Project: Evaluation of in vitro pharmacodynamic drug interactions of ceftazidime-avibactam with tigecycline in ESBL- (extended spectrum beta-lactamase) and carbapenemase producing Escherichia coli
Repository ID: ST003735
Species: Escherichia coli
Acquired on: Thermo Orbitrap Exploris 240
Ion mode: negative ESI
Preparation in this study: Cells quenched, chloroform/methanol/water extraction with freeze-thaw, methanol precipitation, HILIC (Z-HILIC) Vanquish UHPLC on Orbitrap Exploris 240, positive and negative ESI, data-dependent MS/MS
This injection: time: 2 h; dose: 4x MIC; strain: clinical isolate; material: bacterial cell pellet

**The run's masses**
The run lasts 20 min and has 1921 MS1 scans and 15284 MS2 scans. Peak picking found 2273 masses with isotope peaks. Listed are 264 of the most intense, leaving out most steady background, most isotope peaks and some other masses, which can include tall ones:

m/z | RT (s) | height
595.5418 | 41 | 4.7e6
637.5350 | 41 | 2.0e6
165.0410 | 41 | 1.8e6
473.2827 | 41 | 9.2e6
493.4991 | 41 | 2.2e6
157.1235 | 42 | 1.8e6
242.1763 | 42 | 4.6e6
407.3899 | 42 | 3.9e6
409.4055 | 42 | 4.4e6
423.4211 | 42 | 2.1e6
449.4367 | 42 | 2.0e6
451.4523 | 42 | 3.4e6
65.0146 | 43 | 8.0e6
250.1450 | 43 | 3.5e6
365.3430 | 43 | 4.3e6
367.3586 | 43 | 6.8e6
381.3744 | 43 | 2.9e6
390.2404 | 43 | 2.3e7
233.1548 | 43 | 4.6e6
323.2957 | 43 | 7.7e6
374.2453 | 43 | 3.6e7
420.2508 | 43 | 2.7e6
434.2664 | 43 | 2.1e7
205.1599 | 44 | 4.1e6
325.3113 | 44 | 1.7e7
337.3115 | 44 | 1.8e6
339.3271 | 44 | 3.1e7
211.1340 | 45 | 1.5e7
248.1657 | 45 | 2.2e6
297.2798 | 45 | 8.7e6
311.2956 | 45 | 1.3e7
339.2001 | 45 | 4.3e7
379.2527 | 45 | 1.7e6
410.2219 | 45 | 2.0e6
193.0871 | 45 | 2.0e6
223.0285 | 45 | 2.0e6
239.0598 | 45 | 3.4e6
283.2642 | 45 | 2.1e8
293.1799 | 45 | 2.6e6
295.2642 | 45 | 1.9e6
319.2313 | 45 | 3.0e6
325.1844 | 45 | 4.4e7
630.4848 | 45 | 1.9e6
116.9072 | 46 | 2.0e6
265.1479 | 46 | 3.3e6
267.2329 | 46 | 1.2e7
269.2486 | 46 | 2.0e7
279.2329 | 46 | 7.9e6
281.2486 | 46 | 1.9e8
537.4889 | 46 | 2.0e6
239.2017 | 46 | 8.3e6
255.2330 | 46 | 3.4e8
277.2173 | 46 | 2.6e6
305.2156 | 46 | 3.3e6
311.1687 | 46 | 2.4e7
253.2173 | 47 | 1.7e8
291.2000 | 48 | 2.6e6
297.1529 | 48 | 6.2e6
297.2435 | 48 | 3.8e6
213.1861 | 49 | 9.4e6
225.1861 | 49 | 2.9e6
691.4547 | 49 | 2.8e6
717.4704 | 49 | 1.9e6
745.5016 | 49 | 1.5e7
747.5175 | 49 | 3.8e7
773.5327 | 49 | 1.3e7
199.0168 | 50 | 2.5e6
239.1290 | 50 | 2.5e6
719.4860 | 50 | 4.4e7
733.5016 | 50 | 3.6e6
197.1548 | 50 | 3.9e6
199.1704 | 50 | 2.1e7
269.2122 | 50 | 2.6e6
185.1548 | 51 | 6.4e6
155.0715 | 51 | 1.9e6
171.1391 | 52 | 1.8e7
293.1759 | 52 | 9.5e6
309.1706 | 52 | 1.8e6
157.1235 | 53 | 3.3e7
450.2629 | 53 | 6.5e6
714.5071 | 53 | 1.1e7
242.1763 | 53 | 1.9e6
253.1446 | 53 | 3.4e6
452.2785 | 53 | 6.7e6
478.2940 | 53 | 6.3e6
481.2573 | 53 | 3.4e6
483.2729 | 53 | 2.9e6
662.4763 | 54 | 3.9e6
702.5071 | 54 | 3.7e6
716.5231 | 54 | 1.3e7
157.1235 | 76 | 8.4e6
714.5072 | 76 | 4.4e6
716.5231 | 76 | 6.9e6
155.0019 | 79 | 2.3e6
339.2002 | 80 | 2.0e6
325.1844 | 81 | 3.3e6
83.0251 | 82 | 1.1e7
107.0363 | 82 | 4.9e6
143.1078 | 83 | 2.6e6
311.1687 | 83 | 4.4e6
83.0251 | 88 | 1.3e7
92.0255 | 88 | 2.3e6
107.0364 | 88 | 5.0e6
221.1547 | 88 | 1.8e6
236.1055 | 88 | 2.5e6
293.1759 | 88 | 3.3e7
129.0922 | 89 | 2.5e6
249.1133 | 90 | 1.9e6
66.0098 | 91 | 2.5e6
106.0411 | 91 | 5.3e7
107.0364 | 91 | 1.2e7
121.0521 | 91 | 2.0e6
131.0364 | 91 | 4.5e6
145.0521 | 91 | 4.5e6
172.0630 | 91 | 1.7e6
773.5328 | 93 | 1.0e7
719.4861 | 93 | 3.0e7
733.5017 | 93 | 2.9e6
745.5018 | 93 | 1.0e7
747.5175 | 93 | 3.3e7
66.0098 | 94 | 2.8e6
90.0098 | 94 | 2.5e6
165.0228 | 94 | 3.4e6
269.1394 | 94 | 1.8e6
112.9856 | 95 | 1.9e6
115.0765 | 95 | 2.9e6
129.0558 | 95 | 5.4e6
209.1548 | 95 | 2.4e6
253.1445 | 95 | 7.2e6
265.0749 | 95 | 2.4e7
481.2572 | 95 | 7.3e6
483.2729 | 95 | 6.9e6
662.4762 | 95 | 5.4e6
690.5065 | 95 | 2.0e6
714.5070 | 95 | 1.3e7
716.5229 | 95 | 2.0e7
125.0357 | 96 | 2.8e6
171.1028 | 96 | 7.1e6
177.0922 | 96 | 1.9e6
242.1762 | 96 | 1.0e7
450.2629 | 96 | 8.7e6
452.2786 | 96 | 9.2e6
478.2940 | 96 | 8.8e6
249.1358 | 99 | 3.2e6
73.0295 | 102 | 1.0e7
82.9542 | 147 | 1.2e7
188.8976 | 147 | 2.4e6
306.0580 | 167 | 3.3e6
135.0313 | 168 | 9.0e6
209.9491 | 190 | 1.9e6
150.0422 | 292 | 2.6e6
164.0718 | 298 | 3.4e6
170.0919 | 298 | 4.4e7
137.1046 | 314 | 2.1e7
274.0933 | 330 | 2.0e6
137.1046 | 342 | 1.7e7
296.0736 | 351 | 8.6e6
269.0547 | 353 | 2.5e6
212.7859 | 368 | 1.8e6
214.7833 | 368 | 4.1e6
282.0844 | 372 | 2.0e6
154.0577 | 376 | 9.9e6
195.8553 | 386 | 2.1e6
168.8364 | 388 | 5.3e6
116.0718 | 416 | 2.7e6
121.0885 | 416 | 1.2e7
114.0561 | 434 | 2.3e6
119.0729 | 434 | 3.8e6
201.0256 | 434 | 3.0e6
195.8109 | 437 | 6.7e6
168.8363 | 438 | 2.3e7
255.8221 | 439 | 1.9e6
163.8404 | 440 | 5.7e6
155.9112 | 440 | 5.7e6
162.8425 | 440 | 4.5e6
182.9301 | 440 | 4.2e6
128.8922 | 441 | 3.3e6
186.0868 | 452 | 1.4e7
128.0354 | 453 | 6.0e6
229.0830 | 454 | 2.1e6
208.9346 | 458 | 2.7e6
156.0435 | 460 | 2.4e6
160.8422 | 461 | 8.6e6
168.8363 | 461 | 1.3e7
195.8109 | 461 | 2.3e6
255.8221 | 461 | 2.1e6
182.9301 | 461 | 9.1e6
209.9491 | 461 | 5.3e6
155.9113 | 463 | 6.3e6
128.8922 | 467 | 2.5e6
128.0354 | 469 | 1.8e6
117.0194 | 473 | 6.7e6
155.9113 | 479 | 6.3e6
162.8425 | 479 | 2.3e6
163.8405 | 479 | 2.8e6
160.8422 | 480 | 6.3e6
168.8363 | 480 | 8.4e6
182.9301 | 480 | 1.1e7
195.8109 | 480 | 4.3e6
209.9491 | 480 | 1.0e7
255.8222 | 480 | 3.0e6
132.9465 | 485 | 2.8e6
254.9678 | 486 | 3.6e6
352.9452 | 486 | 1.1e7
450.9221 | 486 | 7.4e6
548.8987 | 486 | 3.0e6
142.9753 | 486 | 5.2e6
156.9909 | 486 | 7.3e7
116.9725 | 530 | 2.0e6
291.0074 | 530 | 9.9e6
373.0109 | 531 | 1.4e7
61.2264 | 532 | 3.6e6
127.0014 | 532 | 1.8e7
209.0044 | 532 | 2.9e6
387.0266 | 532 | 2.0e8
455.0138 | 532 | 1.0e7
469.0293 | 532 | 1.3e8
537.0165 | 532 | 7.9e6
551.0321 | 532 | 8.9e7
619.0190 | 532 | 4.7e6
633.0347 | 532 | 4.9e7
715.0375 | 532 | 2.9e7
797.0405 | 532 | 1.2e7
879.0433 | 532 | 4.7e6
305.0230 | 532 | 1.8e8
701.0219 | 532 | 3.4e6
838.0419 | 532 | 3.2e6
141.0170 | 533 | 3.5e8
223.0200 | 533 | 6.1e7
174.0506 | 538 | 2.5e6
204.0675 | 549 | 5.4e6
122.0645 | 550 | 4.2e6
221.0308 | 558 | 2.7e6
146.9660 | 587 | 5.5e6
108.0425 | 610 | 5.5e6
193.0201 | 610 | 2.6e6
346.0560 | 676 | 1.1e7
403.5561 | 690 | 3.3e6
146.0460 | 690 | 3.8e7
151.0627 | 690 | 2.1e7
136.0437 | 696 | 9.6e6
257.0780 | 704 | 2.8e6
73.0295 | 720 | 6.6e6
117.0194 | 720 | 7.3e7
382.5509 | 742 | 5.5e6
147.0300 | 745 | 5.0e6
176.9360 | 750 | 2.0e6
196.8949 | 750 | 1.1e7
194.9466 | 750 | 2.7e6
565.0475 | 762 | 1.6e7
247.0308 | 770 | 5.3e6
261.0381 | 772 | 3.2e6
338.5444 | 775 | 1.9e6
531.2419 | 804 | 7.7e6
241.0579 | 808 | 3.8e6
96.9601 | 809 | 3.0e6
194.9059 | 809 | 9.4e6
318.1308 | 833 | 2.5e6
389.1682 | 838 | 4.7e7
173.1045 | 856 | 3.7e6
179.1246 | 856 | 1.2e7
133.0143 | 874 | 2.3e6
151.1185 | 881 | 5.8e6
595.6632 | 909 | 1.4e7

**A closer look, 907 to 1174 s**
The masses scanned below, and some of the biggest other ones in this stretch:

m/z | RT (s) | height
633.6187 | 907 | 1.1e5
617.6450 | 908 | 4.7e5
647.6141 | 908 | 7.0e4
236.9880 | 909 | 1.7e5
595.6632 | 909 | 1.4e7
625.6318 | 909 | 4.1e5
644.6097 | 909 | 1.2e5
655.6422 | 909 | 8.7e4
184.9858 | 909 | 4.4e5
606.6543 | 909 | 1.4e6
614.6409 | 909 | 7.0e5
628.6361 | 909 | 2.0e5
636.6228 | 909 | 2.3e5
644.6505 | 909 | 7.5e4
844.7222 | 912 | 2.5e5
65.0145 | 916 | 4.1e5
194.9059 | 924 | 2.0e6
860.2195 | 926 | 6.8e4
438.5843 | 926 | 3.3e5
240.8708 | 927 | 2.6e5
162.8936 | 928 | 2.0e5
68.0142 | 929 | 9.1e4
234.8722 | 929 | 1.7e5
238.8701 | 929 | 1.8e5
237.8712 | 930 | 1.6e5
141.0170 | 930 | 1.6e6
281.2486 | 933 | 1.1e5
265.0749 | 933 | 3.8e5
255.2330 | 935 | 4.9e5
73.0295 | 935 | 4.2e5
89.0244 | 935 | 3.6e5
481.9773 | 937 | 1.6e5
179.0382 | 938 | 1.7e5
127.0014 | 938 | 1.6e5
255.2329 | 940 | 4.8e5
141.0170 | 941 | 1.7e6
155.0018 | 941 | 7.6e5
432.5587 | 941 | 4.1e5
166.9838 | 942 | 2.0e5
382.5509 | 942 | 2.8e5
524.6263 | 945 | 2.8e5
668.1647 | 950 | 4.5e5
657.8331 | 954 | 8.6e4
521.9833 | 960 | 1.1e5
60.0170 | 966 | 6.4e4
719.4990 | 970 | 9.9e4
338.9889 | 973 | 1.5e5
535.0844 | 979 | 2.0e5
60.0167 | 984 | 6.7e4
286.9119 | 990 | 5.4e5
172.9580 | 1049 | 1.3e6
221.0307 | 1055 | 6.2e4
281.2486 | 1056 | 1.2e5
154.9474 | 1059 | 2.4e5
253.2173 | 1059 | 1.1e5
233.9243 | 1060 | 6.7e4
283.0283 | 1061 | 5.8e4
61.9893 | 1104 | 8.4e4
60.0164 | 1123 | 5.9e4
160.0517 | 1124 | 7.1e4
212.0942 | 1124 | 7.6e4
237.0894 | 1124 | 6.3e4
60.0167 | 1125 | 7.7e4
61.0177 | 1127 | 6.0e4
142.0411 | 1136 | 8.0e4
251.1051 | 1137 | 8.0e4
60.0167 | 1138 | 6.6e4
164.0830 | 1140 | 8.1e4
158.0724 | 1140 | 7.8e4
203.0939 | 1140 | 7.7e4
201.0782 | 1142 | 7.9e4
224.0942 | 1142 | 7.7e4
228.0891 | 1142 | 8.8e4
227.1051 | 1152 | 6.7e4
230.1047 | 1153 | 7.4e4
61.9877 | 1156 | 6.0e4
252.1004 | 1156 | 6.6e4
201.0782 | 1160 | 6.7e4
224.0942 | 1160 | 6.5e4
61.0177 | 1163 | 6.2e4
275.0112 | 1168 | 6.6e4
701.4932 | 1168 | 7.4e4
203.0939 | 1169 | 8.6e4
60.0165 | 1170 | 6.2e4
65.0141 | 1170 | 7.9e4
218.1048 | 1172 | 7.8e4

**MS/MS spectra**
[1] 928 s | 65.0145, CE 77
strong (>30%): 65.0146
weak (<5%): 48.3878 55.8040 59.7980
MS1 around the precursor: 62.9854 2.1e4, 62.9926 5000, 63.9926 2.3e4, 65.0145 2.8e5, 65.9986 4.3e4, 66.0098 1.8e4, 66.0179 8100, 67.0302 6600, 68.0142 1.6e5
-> The ion is C3HN2-. A better scan would help confirm this.

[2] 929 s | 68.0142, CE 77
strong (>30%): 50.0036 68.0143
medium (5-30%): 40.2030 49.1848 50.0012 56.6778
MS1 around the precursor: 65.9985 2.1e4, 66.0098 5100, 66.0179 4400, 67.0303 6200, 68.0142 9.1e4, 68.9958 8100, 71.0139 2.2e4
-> Ion C3H2NO-, likely [M-H]- of C3H3NO; structure open. Confidence 0.97.
Fragment ions: 68.0143: C3H2NO- precursor; 50.0036: C3N- (loss of H2O)
Possible structures for C3H3NO [M-H]- (probability): Acetyl cyanide, CC(=O)C#N, p=5%; Propiolamide, C#CC(N)=O, p=5%; 2-aminocycloprop-2-en-1-one, Nc1cc1=O, p=4%; N-prop-2-ynylidenehydroxylamine, C#CC=NO, p=3%; something else, p=83%

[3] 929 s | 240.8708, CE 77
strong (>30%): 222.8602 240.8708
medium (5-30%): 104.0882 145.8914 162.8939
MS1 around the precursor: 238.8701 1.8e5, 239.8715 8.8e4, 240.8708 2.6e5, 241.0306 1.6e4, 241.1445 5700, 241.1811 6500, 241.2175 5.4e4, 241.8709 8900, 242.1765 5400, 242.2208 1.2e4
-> Likely inorganic or metal-containing ion. A better scan would help confirm this. Confidence 0.78.

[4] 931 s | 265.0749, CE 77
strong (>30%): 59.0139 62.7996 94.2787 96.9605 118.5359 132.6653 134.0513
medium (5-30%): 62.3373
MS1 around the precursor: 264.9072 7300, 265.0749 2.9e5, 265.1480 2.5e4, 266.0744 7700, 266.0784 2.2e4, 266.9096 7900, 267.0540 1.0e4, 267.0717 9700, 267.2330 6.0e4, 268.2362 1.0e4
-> Best ion formula, uncertain: C10H17O6S-. Much of the strong signal is not assigned to this ion.

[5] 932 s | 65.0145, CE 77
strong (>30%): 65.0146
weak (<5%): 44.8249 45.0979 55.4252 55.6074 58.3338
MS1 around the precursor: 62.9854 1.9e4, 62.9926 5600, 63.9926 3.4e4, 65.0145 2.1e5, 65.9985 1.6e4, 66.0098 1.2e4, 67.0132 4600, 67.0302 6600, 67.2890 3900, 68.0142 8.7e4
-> Best ion formula, uncertain: C3HN2-. A better scan would help confirm this.

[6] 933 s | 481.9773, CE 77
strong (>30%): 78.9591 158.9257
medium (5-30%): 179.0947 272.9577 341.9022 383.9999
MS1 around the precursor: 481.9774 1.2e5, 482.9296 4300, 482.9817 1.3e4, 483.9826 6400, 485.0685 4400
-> Tentatively Cytidine triphosphate, Nc1ccn(C2OC(COP(=O)(O)OP(=O)(O)OP(=O)(O)O)C(O)C2O)c(=O)n1 (C9H16N3O14P3, [M-H]-). Confidence 0.50. Class: Pyrimidine nucleotides.
Fragment ions: 383.9999: C9H12N3O10P2- (loss of H3PO4); 272.9577: C5H7O9P2-; 78.9591: O3P-
Possible structures for C9H16N3O14P3 [M-H]- (probability): Cytidine triphosphate, Nc1ccn(C2OC(COP(=O)(O)OP(=O)(O)OP(=O)(O)O)C(O)C2O)c(=O)n1, p=50%; Nc1nc(=O)n(C2CC(O)C(CO)O2)cc1OP(=O)(O)OP(=O)(O)OP(=O)(O)O, p=5%; N=c1ccn(C2CC(O)C(COP(=O)(O)OP(=O)(O)OP(=O)(O)O)O2)c(=O)n1O, p=4%; Nc1ccn(C2OC(CO)C(O)C2OP(=O)(O)OP(=O)(O)OP(=O)(O)O)c(=O)n1, p=4%; something else, p=37%

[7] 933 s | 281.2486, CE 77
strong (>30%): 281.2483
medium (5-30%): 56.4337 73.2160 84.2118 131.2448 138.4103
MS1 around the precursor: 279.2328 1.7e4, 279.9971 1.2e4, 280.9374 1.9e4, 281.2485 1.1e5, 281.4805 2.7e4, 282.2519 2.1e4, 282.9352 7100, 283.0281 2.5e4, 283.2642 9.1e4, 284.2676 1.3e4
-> The ion is C18H33O2-. A better scan would help confirm this.

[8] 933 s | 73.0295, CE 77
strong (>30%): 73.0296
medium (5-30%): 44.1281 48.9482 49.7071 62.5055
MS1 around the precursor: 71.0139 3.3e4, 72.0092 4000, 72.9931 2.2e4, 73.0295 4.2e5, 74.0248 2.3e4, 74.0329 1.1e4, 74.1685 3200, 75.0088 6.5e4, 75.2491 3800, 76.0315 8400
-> The ion is C3H5O2-. A better scan would help confirm this.

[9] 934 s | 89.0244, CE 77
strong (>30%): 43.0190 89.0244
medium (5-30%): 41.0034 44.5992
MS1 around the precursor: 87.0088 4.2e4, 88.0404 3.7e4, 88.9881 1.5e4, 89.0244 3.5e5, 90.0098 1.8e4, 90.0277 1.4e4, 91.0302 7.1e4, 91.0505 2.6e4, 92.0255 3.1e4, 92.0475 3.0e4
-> The ion is C3H5O3-. Confidence 1.00.
Fragment ions: 89.0244: C3H5O3- precursor; 43.0190: C2H3O- (loss of CH2O2); 41.0034: C2HO- (loss of CH4O2)

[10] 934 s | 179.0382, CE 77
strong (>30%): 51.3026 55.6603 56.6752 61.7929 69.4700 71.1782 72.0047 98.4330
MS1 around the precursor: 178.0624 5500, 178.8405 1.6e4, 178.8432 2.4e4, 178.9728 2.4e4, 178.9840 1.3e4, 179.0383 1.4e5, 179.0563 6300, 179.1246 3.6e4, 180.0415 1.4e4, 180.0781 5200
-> Best ion formula, uncertain: C6H11O4S-. Another ion of the same compound would help confirm this. Much of the strong signal is not assigned to this ion.

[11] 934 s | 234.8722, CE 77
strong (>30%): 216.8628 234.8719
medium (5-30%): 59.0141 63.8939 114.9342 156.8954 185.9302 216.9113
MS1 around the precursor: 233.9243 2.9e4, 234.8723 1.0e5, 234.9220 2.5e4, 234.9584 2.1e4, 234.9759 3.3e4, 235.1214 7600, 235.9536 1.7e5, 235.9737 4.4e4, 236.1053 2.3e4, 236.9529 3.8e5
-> Likely inorganic or metal-containing ion. Confidence 0.80.

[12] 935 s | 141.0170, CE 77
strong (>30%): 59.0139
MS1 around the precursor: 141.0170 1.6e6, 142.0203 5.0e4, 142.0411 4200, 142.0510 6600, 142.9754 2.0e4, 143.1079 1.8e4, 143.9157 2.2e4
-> Best ion formula, uncertain: C4H6NaO4-. Another ion of the same compound would help confirm this. Confidence 0.83.
Fragment ions: 59.0139: C2H3O2- (loss of C2H3NaO2)

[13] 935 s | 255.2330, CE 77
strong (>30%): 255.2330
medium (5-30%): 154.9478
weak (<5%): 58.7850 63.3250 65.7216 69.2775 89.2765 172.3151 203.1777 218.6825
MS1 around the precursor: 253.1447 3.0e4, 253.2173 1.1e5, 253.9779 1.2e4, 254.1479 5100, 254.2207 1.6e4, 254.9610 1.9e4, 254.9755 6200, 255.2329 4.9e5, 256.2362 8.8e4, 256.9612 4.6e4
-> The ion is C16H31O2-. A better scan would help confirm this.

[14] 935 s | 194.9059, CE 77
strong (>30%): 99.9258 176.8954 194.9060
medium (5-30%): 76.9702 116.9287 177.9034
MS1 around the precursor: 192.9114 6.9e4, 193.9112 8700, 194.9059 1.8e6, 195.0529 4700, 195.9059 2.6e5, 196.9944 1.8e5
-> Likely inorganic or metal-containing ion. Confidence 0.80.

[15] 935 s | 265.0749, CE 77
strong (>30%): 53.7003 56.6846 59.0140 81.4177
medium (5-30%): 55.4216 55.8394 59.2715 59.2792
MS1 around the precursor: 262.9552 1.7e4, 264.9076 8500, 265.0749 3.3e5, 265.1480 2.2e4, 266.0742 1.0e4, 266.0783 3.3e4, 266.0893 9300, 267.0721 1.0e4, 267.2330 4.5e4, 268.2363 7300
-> The ion is C10H17O6S-. A better scan would help confirm this. Much of the strong signal is not assigned to this ion.

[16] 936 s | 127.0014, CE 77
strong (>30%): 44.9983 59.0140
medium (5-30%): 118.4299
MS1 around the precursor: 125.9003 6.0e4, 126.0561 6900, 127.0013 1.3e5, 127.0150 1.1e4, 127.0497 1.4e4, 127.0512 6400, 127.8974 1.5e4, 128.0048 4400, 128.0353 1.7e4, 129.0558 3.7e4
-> Reads as salt cluster ion (C3H4O4Na-). Confidence 0.97.

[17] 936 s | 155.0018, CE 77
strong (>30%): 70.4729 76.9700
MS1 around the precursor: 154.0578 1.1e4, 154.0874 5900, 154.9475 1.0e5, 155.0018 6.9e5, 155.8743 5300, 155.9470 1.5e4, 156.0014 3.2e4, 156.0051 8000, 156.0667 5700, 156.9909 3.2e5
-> Best ion formula, uncertain: C3H7O5S-. A better scan would help confirm this. Confidence 0.87.
Fragment ions: 76.9700: CHO2S- (loss of C2H6O3)
Possible structures for C3H8O5S [M-H]- (probability): methyl 2,2-dihydroxyethanesulfonate, COS(=O)(=O)CC(O)O, p=7%; 2-hydroxypropan-2-yl hydrogen sulfate, CC(C)(O)OS(=O)(=O)O, p=3%; something else, p=90%

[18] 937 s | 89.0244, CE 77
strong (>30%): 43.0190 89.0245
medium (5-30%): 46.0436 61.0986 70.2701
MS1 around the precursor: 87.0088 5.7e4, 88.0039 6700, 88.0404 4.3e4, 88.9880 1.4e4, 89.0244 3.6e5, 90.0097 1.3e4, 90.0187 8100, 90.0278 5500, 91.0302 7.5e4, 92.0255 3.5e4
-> The ion is C3H5O3-. Confidence 1.00.
Fragment ions: 89.0245: C3H5O3- precursor; 43.0190: C2H3O- (loss of CH2O2)

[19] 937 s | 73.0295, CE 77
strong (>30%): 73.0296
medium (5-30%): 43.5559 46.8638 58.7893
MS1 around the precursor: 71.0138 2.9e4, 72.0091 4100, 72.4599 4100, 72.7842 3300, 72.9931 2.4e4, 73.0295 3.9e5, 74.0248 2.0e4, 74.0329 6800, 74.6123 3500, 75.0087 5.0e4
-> The ion is C3H5O2-. A better scan would help confirm this.

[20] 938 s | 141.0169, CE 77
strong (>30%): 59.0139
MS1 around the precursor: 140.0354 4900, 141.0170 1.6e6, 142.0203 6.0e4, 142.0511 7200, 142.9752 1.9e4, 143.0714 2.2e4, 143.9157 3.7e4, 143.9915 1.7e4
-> Best ion formula, uncertain: C4H6NaO4-. Another ion of the same compound would help confirm this. Confidence 0.89.
Fragment ions: 59.0139: C2H3O2- (loss of C2H3NaO2)

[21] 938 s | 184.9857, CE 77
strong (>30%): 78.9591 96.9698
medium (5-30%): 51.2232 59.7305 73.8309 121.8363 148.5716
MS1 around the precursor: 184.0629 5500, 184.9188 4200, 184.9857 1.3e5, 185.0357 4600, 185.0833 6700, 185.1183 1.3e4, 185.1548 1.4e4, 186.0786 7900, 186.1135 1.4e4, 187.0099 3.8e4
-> [M-H]- of C3H7O7P; a weak lead is 3-phosphoglyceric acid, O=C(O)C(O)COP(=O)(O)O or something close to it. Confidence 0.52.
Fragment ions: 96.9698: H2O4P- (loss of C3H4O3); 78.9591: O3P- (loss of C3H6O4)
Possible structures for C3H7O7P [M-H]- (probability): 3-phosphoglyceric acid, O=C(O)C(O)COP(=O)(O)O, p=43%; 2-phosphoglyceric acid, O=C(O)C(CO)OP(=O)(O)O, p=24%; (3-hydroperoxy-2-oxopropyl) dihydrogen phosphate, O=C(COO)COP(=O)(O)O, p=6%; something else, p=27%

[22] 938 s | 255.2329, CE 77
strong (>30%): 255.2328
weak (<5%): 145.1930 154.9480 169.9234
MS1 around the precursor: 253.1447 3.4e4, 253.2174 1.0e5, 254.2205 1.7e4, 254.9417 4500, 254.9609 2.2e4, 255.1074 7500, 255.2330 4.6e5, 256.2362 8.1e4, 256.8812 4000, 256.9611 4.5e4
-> The ion is C16H31O2-.

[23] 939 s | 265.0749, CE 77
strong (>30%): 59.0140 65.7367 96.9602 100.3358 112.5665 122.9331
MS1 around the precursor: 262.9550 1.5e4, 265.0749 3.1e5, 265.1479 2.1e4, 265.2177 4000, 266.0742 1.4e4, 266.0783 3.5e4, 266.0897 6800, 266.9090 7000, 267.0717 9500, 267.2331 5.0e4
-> Best ion formula, uncertain: C10H17O6S-. Confidence 0.62.
Fragment ions: 96.9602: HO4S- (loss of C10H16O2); 59.0140: C2H3O2-

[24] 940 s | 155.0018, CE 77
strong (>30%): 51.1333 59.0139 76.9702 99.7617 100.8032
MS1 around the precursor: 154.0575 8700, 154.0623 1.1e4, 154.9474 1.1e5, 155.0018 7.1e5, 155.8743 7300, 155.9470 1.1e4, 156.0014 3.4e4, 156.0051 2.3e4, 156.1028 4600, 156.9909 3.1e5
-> Best ion formula, uncertain: C3H7O5S-.

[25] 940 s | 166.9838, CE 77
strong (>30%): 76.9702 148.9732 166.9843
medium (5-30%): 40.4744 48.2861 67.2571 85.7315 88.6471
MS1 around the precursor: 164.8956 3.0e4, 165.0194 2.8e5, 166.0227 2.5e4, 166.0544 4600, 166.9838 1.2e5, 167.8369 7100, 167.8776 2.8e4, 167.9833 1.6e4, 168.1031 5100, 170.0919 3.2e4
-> Likely inorganic or metal-containing ion. Confidence 0.80.

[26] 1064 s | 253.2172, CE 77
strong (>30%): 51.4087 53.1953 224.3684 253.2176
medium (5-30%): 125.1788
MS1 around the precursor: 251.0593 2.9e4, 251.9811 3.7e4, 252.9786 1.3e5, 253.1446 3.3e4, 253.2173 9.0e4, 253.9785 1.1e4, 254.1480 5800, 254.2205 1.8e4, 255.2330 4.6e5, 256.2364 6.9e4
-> The ion is C16H29O2-. A better scan would help confirm this. Much of the strong signal is not assigned to this ion. The spectrum may be mixed.

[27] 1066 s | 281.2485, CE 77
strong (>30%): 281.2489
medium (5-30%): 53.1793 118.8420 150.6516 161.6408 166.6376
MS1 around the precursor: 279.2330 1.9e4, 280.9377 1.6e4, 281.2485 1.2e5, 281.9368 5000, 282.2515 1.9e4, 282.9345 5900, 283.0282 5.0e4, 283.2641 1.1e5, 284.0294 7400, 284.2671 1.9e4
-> The ion is C18H33O2-. A better scan would help confirm this.

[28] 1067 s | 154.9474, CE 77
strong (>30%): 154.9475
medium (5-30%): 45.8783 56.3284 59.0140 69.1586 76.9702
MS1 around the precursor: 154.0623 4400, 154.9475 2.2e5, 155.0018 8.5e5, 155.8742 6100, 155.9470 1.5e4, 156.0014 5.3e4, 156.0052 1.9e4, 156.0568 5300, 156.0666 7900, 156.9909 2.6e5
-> The ion is C2H3O4S2-. A better scan would help confirm this. Confidence 0.91. The spectrum may be mixed.
Fragment ions: 154.9475: C2H3O4S2- precursor; 76.9702: CHO2S- (loss of CH2O2S); 59.0140: C2H3O2- (loss of O2S2)

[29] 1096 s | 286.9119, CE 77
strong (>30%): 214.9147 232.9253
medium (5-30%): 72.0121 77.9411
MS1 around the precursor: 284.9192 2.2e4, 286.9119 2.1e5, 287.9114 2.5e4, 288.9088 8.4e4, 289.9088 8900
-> Likely inorganic or metal-containing ion. Confidence 0.65.

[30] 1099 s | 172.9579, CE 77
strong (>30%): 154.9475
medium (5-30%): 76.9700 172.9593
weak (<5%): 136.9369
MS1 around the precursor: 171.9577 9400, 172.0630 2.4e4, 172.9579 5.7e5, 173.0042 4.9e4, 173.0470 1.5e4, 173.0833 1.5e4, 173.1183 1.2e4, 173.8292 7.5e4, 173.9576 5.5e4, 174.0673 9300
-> Best ion formula, uncertain: C2H5O5S2-. A better scan would help confirm this. Confidence 0.77.
Fragment ions: 172.9593: C2H5O5S2- precursor; 154.9475: C2H3O4S2- (loss of H2O); 76.9700: CHO2S- (loss of CH4O3S)

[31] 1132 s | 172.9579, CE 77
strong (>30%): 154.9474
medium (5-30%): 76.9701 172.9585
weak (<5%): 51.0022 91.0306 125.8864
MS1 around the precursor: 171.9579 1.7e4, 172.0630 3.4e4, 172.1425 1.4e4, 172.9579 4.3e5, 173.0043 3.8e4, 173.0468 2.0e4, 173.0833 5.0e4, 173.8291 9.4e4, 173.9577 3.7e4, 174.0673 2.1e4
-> Likely inorganic or metal-containing ion. Confidence 0.65.

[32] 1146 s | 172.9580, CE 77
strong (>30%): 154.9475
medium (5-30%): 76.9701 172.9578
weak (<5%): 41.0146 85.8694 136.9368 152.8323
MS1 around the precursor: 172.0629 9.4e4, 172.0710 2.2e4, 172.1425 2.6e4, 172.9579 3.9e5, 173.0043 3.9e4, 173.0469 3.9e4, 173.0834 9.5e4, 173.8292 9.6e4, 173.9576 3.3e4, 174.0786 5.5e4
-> Best ion formula, uncertain: C2H5O5S2-. A better scan would help confirm this. Confidence 0.84.
Fragment ions: 172.9578: C2H5O5S2- precursor; 154.9475: C2H3O4S2- (loss of H2O); 136.9368: C2HO3S2- (loss of 2 H2O); 76.9701: CHO2S- (loss of CH4O3S)

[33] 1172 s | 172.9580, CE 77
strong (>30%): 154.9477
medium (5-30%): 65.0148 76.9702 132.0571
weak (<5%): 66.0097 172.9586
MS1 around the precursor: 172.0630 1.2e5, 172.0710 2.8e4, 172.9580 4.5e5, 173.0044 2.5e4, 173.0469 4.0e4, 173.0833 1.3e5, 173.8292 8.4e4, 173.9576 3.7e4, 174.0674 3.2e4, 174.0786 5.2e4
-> Best ion formula, uncertain: C2H5O5S2-. A better scan would help confirm this. Confidence 0.70.
Fragment ions: 172.9586: C2H5O5S2- precursor; 154.9477: C2H3O4S2- (loss of H2O); 76.9702: CHO2S- (loss of CH4O3S)

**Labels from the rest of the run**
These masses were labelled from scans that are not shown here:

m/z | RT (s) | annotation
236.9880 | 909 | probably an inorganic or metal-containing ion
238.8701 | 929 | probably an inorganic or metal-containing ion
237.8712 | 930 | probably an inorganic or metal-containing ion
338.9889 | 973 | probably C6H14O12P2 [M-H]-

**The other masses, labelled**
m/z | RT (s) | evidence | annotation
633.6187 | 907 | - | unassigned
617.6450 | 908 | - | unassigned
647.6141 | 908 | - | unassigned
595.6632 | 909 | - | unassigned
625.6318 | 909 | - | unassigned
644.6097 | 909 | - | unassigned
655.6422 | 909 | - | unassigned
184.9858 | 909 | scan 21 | tentatively 3-phosphoglyceric acid or an isomer, C3H7O7P [M-H]-
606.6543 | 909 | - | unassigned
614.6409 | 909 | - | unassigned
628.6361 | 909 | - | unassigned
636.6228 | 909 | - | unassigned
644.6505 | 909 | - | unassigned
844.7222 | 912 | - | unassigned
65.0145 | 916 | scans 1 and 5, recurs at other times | probably C3HN2- (perhaps background, or a peak's tail)
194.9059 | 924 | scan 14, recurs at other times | probably an inorganic or metal-containing ion (perhaps background, or a peak's tail)
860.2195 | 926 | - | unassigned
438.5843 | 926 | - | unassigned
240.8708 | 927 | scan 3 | probably an inorganic or metal-containing ion
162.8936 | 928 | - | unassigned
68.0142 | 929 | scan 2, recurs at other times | probably C3H3NO [M-H]- (perhaps background, or a peak's tail)
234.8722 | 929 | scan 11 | probably an inorganic or metal-containing ion
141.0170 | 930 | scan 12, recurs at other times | tentatively C4H6NaO4- (perhaps background, or a peak's tail)
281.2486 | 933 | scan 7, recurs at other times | probably C18H33O2- (perhaps background, or a peak's tail)
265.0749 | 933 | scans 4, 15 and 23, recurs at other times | tentatively C10H17O6S- (the spectrum may be mixed) (perhaps background, or a peak's tail)
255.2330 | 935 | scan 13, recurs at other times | probably C16H31O2- (perhaps background, or a peak's tail)
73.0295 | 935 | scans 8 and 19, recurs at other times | probably C3H5O2- (perhaps background, or a peak's tail)
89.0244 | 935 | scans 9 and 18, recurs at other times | C3H5O3- (perhaps background, or a peak's tail)
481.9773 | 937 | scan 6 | tentatively Cytidine triphosphate, C9H16N3O14P3 [M-H]-
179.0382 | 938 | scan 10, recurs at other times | tentatively C6H11O4S- (the spectrum may be mixed) (perhaps background, or a peak's tail)
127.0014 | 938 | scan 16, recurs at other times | probably a salt cluster ion (perhaps background, or a peak's tail)
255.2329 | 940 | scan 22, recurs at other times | probably C16H31O2- (perhaps background, or a peak's tail)
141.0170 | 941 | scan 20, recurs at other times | tentatively C4H6NaO4- (perhaps background, or a peak's tail)
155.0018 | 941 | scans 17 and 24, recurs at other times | tentatively C3H7O5S- (perhaps background, or a peak's tail)
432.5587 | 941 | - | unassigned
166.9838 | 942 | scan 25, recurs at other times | probably an inorganic or metal-containing ion (perhaps background, or a peak's tail)
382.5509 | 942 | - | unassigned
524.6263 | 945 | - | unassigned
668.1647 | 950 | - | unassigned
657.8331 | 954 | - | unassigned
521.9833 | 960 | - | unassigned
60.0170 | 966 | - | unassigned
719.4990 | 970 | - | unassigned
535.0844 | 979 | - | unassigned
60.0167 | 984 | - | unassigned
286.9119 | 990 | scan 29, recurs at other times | probably an inorganic or metal-containing ion (perhaps background, or a peak's tail)
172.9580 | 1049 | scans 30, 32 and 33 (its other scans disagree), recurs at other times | tentatively C2H5O5S2- (perhaps background, or a peak's tail)
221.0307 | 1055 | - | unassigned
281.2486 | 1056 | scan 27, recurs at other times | probably C18H33O2- (perhaps background, or a peak's tail)
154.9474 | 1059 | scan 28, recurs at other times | probably C2H3O4S2- (the spectrum may be mixed) (perhaps background, or a peak's tail)
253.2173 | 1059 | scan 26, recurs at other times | probably C16H29O2- (the spectrum may be mixed) (perhaps background, or a peak's tail)
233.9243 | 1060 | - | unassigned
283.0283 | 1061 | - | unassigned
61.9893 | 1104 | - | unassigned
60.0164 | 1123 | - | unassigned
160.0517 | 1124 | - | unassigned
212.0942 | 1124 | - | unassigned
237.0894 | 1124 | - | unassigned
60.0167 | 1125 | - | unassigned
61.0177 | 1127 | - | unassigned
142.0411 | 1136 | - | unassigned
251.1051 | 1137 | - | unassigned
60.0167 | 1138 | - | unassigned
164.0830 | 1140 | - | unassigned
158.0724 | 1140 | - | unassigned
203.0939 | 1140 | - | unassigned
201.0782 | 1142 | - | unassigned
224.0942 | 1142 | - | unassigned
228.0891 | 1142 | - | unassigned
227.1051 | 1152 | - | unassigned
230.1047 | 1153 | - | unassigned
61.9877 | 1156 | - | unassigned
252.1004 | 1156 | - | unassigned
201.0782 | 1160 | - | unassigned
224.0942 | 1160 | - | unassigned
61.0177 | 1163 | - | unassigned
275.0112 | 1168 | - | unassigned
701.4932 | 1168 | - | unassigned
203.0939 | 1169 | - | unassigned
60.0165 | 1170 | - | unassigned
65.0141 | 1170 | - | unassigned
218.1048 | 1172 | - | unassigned